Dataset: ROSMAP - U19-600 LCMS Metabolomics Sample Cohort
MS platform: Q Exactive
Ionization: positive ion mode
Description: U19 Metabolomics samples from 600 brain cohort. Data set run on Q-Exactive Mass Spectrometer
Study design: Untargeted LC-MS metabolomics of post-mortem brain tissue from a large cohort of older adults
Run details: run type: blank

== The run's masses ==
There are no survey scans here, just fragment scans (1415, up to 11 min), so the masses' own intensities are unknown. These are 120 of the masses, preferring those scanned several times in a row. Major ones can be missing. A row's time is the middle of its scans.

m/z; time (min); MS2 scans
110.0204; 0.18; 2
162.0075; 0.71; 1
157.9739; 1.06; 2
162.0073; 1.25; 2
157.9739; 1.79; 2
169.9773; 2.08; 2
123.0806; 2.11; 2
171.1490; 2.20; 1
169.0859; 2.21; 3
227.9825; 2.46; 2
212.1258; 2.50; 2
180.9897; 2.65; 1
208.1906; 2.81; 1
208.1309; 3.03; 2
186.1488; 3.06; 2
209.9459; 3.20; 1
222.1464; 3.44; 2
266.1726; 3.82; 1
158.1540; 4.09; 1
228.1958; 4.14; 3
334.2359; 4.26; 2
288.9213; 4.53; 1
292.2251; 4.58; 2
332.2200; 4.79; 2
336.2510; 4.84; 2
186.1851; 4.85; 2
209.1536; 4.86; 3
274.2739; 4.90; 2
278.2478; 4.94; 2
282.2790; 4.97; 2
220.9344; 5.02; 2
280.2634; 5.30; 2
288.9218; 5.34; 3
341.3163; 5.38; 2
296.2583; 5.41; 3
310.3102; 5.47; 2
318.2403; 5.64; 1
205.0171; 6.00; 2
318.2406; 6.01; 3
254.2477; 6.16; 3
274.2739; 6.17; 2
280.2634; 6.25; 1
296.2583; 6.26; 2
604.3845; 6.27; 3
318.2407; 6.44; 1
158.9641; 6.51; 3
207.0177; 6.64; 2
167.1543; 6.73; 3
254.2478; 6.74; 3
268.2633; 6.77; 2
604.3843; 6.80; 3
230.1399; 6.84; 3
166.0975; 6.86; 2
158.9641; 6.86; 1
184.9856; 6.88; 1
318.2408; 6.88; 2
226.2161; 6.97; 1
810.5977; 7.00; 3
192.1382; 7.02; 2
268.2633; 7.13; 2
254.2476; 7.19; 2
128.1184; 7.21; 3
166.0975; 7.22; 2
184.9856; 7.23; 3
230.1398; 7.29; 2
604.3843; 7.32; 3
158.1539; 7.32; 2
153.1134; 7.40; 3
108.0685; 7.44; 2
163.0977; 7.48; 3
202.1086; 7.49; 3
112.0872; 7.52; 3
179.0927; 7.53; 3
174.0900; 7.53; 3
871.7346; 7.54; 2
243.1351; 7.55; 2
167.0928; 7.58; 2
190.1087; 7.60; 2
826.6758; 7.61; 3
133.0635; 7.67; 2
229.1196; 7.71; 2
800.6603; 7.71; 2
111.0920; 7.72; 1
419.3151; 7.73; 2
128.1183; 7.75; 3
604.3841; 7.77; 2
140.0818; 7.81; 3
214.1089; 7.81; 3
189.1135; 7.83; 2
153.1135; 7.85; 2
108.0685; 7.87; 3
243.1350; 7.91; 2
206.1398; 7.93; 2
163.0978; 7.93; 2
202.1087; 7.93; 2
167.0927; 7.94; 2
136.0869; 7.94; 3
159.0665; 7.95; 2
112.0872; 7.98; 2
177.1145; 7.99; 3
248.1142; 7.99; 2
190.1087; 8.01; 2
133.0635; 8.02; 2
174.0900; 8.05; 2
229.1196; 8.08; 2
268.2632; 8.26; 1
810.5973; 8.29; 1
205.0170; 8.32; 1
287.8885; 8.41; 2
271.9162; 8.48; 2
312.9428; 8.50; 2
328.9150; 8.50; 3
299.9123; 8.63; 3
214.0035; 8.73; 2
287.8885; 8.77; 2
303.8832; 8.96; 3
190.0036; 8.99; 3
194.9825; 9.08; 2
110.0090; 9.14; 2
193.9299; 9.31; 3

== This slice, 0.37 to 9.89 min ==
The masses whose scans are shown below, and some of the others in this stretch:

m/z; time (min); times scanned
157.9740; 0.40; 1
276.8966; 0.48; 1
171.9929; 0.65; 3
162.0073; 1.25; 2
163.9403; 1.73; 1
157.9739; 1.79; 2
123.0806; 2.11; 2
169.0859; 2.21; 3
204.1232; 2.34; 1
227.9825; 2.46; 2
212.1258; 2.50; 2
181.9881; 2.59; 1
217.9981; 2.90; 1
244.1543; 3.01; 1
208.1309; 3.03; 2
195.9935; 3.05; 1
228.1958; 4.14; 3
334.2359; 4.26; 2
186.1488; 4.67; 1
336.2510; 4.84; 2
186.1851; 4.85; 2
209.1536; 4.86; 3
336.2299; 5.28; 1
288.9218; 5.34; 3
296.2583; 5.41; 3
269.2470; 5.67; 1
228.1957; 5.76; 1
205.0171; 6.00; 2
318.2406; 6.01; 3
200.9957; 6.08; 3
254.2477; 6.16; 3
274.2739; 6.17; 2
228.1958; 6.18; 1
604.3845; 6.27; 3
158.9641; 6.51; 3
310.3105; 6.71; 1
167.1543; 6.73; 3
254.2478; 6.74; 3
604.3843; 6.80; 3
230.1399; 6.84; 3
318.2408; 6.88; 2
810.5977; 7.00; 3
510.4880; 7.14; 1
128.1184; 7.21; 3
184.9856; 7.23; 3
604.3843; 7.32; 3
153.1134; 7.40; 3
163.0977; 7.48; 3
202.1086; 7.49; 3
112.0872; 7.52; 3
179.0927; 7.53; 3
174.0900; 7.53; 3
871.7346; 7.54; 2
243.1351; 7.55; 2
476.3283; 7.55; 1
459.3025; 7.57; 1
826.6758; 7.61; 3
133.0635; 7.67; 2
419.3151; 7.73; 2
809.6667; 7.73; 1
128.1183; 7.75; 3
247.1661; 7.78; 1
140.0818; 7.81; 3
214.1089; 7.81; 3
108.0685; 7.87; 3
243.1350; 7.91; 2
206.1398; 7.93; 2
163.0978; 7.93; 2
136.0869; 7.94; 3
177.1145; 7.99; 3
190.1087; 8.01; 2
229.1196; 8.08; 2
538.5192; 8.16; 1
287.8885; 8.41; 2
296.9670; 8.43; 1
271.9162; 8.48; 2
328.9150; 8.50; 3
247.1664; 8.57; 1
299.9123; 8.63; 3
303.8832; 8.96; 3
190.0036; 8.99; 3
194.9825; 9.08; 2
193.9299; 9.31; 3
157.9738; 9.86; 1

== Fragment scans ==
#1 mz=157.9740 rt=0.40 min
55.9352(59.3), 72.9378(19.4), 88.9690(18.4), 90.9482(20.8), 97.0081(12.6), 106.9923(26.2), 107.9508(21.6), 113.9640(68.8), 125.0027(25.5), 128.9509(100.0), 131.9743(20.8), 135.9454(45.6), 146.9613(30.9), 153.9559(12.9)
Reads as inorganic or metal-containing ion. (p = 0.80)

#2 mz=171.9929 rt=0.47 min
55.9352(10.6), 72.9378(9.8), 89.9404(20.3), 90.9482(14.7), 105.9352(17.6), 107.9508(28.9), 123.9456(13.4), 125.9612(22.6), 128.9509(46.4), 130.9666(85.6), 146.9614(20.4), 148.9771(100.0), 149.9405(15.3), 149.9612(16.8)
Reads as inorganic or metal-containing ion. (p = 0.80)

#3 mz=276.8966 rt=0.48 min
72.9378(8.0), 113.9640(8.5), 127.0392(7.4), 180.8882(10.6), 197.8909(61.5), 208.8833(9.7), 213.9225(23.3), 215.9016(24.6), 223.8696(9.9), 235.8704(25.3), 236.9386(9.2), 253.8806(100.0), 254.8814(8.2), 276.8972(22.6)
Reads as inorganic or metal-containing ion. (p = 0.80)

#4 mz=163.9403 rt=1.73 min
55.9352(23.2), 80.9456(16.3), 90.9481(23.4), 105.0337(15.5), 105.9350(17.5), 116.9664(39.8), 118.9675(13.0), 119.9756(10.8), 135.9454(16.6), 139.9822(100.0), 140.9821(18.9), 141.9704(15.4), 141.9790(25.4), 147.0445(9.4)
Reads as inorganic or metal-containing ion. (p = 0.80)

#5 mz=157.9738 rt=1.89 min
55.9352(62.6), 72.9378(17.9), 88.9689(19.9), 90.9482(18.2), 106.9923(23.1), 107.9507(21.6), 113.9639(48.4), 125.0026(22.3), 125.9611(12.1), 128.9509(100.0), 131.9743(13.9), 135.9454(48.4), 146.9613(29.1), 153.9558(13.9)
Reads as inorganic or metal-containing ion. (p = 0.80)

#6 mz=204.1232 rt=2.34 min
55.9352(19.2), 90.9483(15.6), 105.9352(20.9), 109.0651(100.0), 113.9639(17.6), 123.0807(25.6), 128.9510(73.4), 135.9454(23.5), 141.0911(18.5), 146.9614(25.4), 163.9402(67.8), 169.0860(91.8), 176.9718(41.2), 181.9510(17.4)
Peaks explained: 169.0860 C9H13O3+, 141.0911 C8H13O2+, 123.0807 C8H11O+, 109.0651 C7H9O+. C9H18NO4+; most likely C9H14O4 as [M+NH4]+. No structure assigned. Much of the strong signal is not assigned to this ion.

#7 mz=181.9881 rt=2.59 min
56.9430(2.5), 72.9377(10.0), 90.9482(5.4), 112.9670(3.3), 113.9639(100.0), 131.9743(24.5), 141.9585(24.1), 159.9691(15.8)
Reads as inorganic or metal-containing ion. (p = 0.80)

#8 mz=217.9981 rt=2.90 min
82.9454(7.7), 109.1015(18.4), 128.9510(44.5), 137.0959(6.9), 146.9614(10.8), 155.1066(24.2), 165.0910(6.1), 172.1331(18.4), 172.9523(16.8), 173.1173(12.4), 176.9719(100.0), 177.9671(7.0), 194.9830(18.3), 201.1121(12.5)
Reads as inorganic or metal-containing ion. (p = 0.80)

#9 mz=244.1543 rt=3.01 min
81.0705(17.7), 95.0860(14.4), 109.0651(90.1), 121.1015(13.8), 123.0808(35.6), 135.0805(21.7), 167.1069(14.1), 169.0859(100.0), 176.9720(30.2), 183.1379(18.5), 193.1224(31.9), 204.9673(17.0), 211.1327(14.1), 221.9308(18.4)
Peaks explained: 169.0859 C9H13O3+, 135.0805 C9H11O+, 123.0808 C8H11O+, 109.0651 C7H9O+. C12H22NO4+; most likely C12H18O4 as [M+NH4]+. No structure assigned. (p = 0.79)

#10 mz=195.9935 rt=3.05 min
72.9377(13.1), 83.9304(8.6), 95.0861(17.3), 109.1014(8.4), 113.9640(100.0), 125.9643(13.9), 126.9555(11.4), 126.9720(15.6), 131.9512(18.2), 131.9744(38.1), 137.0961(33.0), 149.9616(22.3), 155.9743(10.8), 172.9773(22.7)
Reads as inorganic or metal-containing ion. (p = 0.80)

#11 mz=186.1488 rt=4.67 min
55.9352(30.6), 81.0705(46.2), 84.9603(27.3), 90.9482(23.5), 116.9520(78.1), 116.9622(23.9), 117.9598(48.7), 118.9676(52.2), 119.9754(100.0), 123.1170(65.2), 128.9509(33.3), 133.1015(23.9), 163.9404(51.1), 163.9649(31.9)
Fragments: 123.1170 C9H15+, 81.0705 C6H9+. Ion formula C10H20NO2+; adduct and structure open. Much of the strong signal is not assigned to this ion.

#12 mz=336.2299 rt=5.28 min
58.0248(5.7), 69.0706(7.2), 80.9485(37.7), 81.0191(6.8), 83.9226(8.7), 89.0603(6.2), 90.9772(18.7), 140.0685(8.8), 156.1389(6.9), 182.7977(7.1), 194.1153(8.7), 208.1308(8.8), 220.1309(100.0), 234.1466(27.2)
Not annotated.

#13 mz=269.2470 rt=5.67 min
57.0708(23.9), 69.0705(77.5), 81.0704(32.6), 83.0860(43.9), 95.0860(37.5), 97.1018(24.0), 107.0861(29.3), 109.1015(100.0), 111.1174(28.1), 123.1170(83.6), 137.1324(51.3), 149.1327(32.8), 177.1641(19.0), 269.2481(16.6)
Peaks explained: 123.1170 C9H15+, 109.1015 C8H13+. C17H33O2+; most likely C17H32O2 as [M+H]+. No structure assigned. (p = 0.85).
Structure candidates for C17H32O2 [M+H]+, most likely first:
CC(O)CC1C(C)(O)CCC2C(C)(C)CCCC21C, p=16%
other, p=84%

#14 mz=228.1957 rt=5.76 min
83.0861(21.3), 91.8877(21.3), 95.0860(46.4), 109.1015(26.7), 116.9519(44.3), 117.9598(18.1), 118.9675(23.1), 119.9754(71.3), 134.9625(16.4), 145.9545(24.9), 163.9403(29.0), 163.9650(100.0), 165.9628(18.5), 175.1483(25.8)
Ion formula probably C13H26NO2+. This spectrum alone may not be enough to confirm it.

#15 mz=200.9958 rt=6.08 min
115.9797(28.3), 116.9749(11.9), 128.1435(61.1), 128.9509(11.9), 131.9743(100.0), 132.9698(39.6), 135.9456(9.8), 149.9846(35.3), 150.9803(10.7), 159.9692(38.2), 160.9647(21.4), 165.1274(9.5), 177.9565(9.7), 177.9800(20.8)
Reads as inorganic or metal-containing ion. (p = 0.80)

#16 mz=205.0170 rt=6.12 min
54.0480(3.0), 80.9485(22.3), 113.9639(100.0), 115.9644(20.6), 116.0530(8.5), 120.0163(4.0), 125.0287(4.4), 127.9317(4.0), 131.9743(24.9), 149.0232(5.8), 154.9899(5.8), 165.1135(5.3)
Reads as inorganic or metal-containing ion. (p = 0.80)

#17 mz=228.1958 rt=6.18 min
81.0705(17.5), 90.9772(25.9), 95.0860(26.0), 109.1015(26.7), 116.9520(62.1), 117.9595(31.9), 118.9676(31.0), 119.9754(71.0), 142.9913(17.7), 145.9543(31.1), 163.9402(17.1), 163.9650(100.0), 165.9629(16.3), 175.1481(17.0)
Ion formula probably C13H26NO2+. Much of the strong signal is not assigned to this ion.

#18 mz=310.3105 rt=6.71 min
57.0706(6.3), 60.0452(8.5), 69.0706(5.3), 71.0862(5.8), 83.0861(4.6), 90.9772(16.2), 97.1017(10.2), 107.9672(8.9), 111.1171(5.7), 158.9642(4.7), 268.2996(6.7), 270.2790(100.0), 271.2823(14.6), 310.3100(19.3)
Fragments: 270.2790 C17H36NO+, 111.1171 C8H15+, 97.1017 C7H13+, 71.0862 C5H11+, 60.0452 C2H6NO+, 57.0706 C4H9+. Ion formula probably C20H40NO+. (p = 0.70)

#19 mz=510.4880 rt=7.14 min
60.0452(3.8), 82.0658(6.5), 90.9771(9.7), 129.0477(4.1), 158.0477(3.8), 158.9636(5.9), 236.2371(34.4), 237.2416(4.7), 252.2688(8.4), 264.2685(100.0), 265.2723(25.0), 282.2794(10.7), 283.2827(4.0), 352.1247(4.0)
Assigned ions: 282.2794 C18H36NO+, 264.2685 C18H34N+, 252.2688 C17H34N+, 236.2371 C16H30N+. Cer 32:1;O2, C32H63NO3, [M+H]+; ceramide by its class-specific fragments.

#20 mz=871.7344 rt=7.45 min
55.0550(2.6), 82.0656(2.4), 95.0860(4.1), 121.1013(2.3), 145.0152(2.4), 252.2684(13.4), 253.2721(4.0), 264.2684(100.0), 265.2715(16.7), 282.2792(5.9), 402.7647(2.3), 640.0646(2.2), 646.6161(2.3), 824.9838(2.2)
Ion formula probably C50H99N2O9+. (p = 0.67)

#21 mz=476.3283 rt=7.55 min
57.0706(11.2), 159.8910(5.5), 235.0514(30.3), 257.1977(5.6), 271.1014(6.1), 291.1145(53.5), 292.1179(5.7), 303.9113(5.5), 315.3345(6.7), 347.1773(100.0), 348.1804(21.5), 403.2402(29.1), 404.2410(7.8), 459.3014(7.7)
Fragment formulas: 403.2402 C24H36O3P+, 347.1773 C20H28O3P+, 291.1145 C16H20O3P+, 57.0706 C4H9+. Tentatively bis(2,4-ditert-butylphenyl) hydrogen phosphite, CC(C)(C)c1ccc(OP(O)Oc2ccc(C(C)(C)C)cc2C(C)(C)C)c(C(C)(C)C)c1 (C28H43O3P, [M+NH4]+). (p = 0.57). Class: Benzene and substituted derivatives.
Structure candidates for C28H43O3P [M+NH4]+, most likely first:
bis(2,4-ditert-butylphenyl) hydrogen phosphite, CC(C)(C)c1ccc(OP(O)Oc2ccc(C(C)(C)C)cc2C(C)(C)C)c(C(C)(C)C)c1, p=57%
other, p=43%

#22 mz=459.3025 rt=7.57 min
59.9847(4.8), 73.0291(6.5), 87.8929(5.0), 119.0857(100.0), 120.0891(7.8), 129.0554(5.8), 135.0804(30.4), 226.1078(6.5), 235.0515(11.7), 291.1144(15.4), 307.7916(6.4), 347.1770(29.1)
Appears at about the same time as scan 21, and together they fit one molecule, C28H43O3P, as [M+NH4]+ there and [M+H]+ here. That would make the ion C28H44O3P+.
Structure candidates for C28H43O3P [M+H]+, most likely first:
bis(2,4-ditert-butylphenyl) hydrogen phosphite, CC(C)(C)c1ccc(OP(O)Oc2ccc(C(C)(C)C)cc2C(C)(C)C)c(C(C)(C)C)c1, p=28%
CC(C)(C)c1cc(-c2cc(C(C)(C)C)cc(C(C)(C)C)c2OPO)c(O)c(C(C)(C)C)c1, p=5%
bis(2,6-ditert-butylphenyl) hydrogen phosphite, CC(C)(C)c1cccc(C(C)(C)C)c1OP(O)Oc1c(C(C)(C)C)cccc1C(C)(C)C, p=5%
bis(3,5-ditert-butylphenyl) hydrogen phosphite, CC(C)(C)c1cc(OP(O)Oc2cc(C(C)(C)C)cc(C(C)(C)C)c2)cc(C(C)(C)C)c1, p=4%
bis(3,4-ditert-butylphenyl) hydrogen phosphite, CC(C)(C)c1ccc(OP(O)Oc2ccc(C(C)(C)C)c(C(C)(C)C)c2)cc1C(C)(C)C, p=4%
other, p=54%

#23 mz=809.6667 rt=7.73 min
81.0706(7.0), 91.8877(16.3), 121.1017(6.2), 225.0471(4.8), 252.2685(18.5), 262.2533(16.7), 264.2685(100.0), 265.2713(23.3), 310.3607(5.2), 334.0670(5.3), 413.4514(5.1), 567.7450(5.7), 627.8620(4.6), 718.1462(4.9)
Unassigned.

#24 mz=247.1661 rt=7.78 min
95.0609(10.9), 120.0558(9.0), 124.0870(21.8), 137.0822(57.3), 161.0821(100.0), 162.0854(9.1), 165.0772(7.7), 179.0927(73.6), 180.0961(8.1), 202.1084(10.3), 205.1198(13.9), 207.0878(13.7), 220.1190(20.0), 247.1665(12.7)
Ion formula probably C12H19N6+. This ion alone may not settle the call. (p = 0.54)

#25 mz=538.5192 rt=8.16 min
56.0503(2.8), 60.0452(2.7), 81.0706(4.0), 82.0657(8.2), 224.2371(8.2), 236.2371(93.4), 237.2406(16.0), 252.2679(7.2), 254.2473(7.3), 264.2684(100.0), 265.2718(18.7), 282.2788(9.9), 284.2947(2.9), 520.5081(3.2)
Assigned ions: 264.2684 C18H34N+, 236.2371 C16H30N+, 224.2371 C15H30N+. Fragments are those of a ceramide. Mass fits Cer 34:1;O2, C34H67NO3, as [M+H]+.

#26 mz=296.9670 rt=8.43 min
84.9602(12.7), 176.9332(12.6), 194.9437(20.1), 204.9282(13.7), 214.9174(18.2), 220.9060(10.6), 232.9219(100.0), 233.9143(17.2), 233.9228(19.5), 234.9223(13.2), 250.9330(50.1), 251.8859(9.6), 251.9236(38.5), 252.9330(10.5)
Reads as inorganic or metal-containing ion. (p = 0.80)

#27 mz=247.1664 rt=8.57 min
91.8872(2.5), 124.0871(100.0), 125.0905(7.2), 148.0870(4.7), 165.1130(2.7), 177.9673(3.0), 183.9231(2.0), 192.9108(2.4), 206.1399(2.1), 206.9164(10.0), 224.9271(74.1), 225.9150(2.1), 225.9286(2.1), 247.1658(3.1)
Ion formula probably C12H19N6+. This spectrum alone may not be enough to confirm it. (p = 0.77)

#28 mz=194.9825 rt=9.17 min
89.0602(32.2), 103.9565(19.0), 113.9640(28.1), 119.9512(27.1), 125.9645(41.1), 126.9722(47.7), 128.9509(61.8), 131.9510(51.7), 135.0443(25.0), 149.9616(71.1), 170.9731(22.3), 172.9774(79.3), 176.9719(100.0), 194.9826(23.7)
Reads as inorganic or metal-containing ion. (p = 0.80)

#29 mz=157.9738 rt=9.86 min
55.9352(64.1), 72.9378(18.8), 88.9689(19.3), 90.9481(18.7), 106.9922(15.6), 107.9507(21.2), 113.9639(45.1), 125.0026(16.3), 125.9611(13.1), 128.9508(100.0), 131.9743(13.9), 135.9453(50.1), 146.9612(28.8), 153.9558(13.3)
Reads as inorganic or metal-containing ion. (p = 0.80)

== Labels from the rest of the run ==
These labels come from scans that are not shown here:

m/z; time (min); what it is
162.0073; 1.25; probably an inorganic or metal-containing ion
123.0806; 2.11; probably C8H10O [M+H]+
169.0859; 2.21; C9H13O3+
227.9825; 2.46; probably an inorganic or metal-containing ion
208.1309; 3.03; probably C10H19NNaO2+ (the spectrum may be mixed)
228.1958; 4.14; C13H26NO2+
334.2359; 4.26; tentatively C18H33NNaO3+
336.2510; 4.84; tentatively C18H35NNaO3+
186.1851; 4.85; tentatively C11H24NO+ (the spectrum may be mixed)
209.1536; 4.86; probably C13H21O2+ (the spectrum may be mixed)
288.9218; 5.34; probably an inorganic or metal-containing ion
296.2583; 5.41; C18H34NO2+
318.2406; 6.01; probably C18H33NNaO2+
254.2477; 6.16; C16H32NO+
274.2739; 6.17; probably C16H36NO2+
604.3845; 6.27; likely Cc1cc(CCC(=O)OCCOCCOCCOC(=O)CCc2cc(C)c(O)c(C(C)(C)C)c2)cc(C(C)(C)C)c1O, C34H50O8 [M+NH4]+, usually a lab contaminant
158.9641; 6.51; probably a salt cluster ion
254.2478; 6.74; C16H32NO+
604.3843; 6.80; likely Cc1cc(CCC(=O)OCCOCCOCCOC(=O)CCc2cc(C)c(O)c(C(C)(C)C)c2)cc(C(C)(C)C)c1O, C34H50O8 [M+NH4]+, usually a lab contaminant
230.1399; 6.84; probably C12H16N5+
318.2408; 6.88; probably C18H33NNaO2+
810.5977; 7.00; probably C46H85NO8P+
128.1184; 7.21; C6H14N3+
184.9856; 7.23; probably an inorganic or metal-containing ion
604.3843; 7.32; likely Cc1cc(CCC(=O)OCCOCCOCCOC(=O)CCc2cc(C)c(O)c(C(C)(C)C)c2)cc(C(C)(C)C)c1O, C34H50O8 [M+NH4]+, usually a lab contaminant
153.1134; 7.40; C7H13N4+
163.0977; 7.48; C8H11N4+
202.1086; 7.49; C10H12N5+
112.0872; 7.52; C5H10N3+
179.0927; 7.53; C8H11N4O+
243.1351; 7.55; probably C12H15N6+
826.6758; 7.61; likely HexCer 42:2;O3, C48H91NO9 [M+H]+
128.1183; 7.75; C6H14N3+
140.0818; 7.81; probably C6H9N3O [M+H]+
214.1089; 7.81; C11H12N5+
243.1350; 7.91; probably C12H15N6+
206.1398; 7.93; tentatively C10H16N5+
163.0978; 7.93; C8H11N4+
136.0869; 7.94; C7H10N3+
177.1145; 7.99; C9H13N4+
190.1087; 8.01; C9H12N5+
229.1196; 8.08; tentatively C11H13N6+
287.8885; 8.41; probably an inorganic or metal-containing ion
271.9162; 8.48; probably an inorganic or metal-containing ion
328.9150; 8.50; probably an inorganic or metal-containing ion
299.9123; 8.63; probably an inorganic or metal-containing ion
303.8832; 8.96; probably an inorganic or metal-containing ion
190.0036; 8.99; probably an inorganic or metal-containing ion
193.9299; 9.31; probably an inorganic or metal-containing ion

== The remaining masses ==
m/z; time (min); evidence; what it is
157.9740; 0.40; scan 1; probably an inorganic or metal-containing ion
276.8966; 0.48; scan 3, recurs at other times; probably an inorganic or metal-containing ion (perhaps background, or a peak's tail)
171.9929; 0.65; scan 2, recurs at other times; probably an inorganic or metal-containing ion (perhaps background, or a peak's tail)
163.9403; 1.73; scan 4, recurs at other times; probably an inorganic or metal-containing ion (perhaps background, or a peak's tail)
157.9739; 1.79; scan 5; probably an inorganic or metal-containing ion
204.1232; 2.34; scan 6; probably C9H14O4 [M+NH4]+ (the spectrum may be mixed)
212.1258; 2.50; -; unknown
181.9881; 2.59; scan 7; probably an inorganic or metal-containing ion
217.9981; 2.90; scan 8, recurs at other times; probably an inorganic or metal-containing ion (perhaps background, or a peak's tail)
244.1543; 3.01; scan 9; probably C12H18O4 [M+NH4]+
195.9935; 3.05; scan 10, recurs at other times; probably an inorganic or metal-containing ion (perhaps background, or a peak's tail)
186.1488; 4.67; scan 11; probably C10H20NO2+ (the spectrum may be mixed)
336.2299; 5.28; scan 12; unknown
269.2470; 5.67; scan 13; probably C17H32O2 [M+H]+
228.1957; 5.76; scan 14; tentatively C13H26NO2+
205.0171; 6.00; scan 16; probably an inorganic or metal-containing ion
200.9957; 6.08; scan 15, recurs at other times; probably an inorganic or metal-containing ion (perhaps background, or a peak's tail)
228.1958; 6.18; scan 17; tentatively C13H26NO2+ (the spectrum may be mixed)
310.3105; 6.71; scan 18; tentatively C20H40NO+
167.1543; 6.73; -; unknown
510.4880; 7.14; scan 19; Cer 32:1;O2, C32H63NO3 [M+H]+
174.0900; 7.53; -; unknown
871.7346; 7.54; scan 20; tentatively C50H99N2O9+
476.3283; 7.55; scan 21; tentatively bis(2,4-ditert-butylphenyl) hydrogen phosphite, C28H43O3P [M+NH4]+, usually a lab contaminant
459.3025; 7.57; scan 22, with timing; probably [M+H]+ of the molecule that gives 476.3283 (C28H43O3P), usually a lab contaminant
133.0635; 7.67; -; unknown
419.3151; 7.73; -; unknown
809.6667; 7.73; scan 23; unknown
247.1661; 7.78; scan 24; tentatively C12H19N6+
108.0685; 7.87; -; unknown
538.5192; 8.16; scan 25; Cer 34:1;O2, C34H67NO3 [M+H]+
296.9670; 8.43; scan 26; probably an inorganic or metal-containing ion
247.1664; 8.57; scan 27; tentatively C12H19N6+
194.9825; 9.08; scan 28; probably an inorganic or metal-containing ion
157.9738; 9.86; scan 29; probably an inorganic or metal-containing ion

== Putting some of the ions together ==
- At 7.55 min, 2 masses probably come from one molecule, tentatively bis(2,4-ditert-butylphenyl) hydrogen phosphite (C28H43O3P), usually a lab contaminant: 476.3283 [M+NH4]+ and 459.3025 [M+H]+.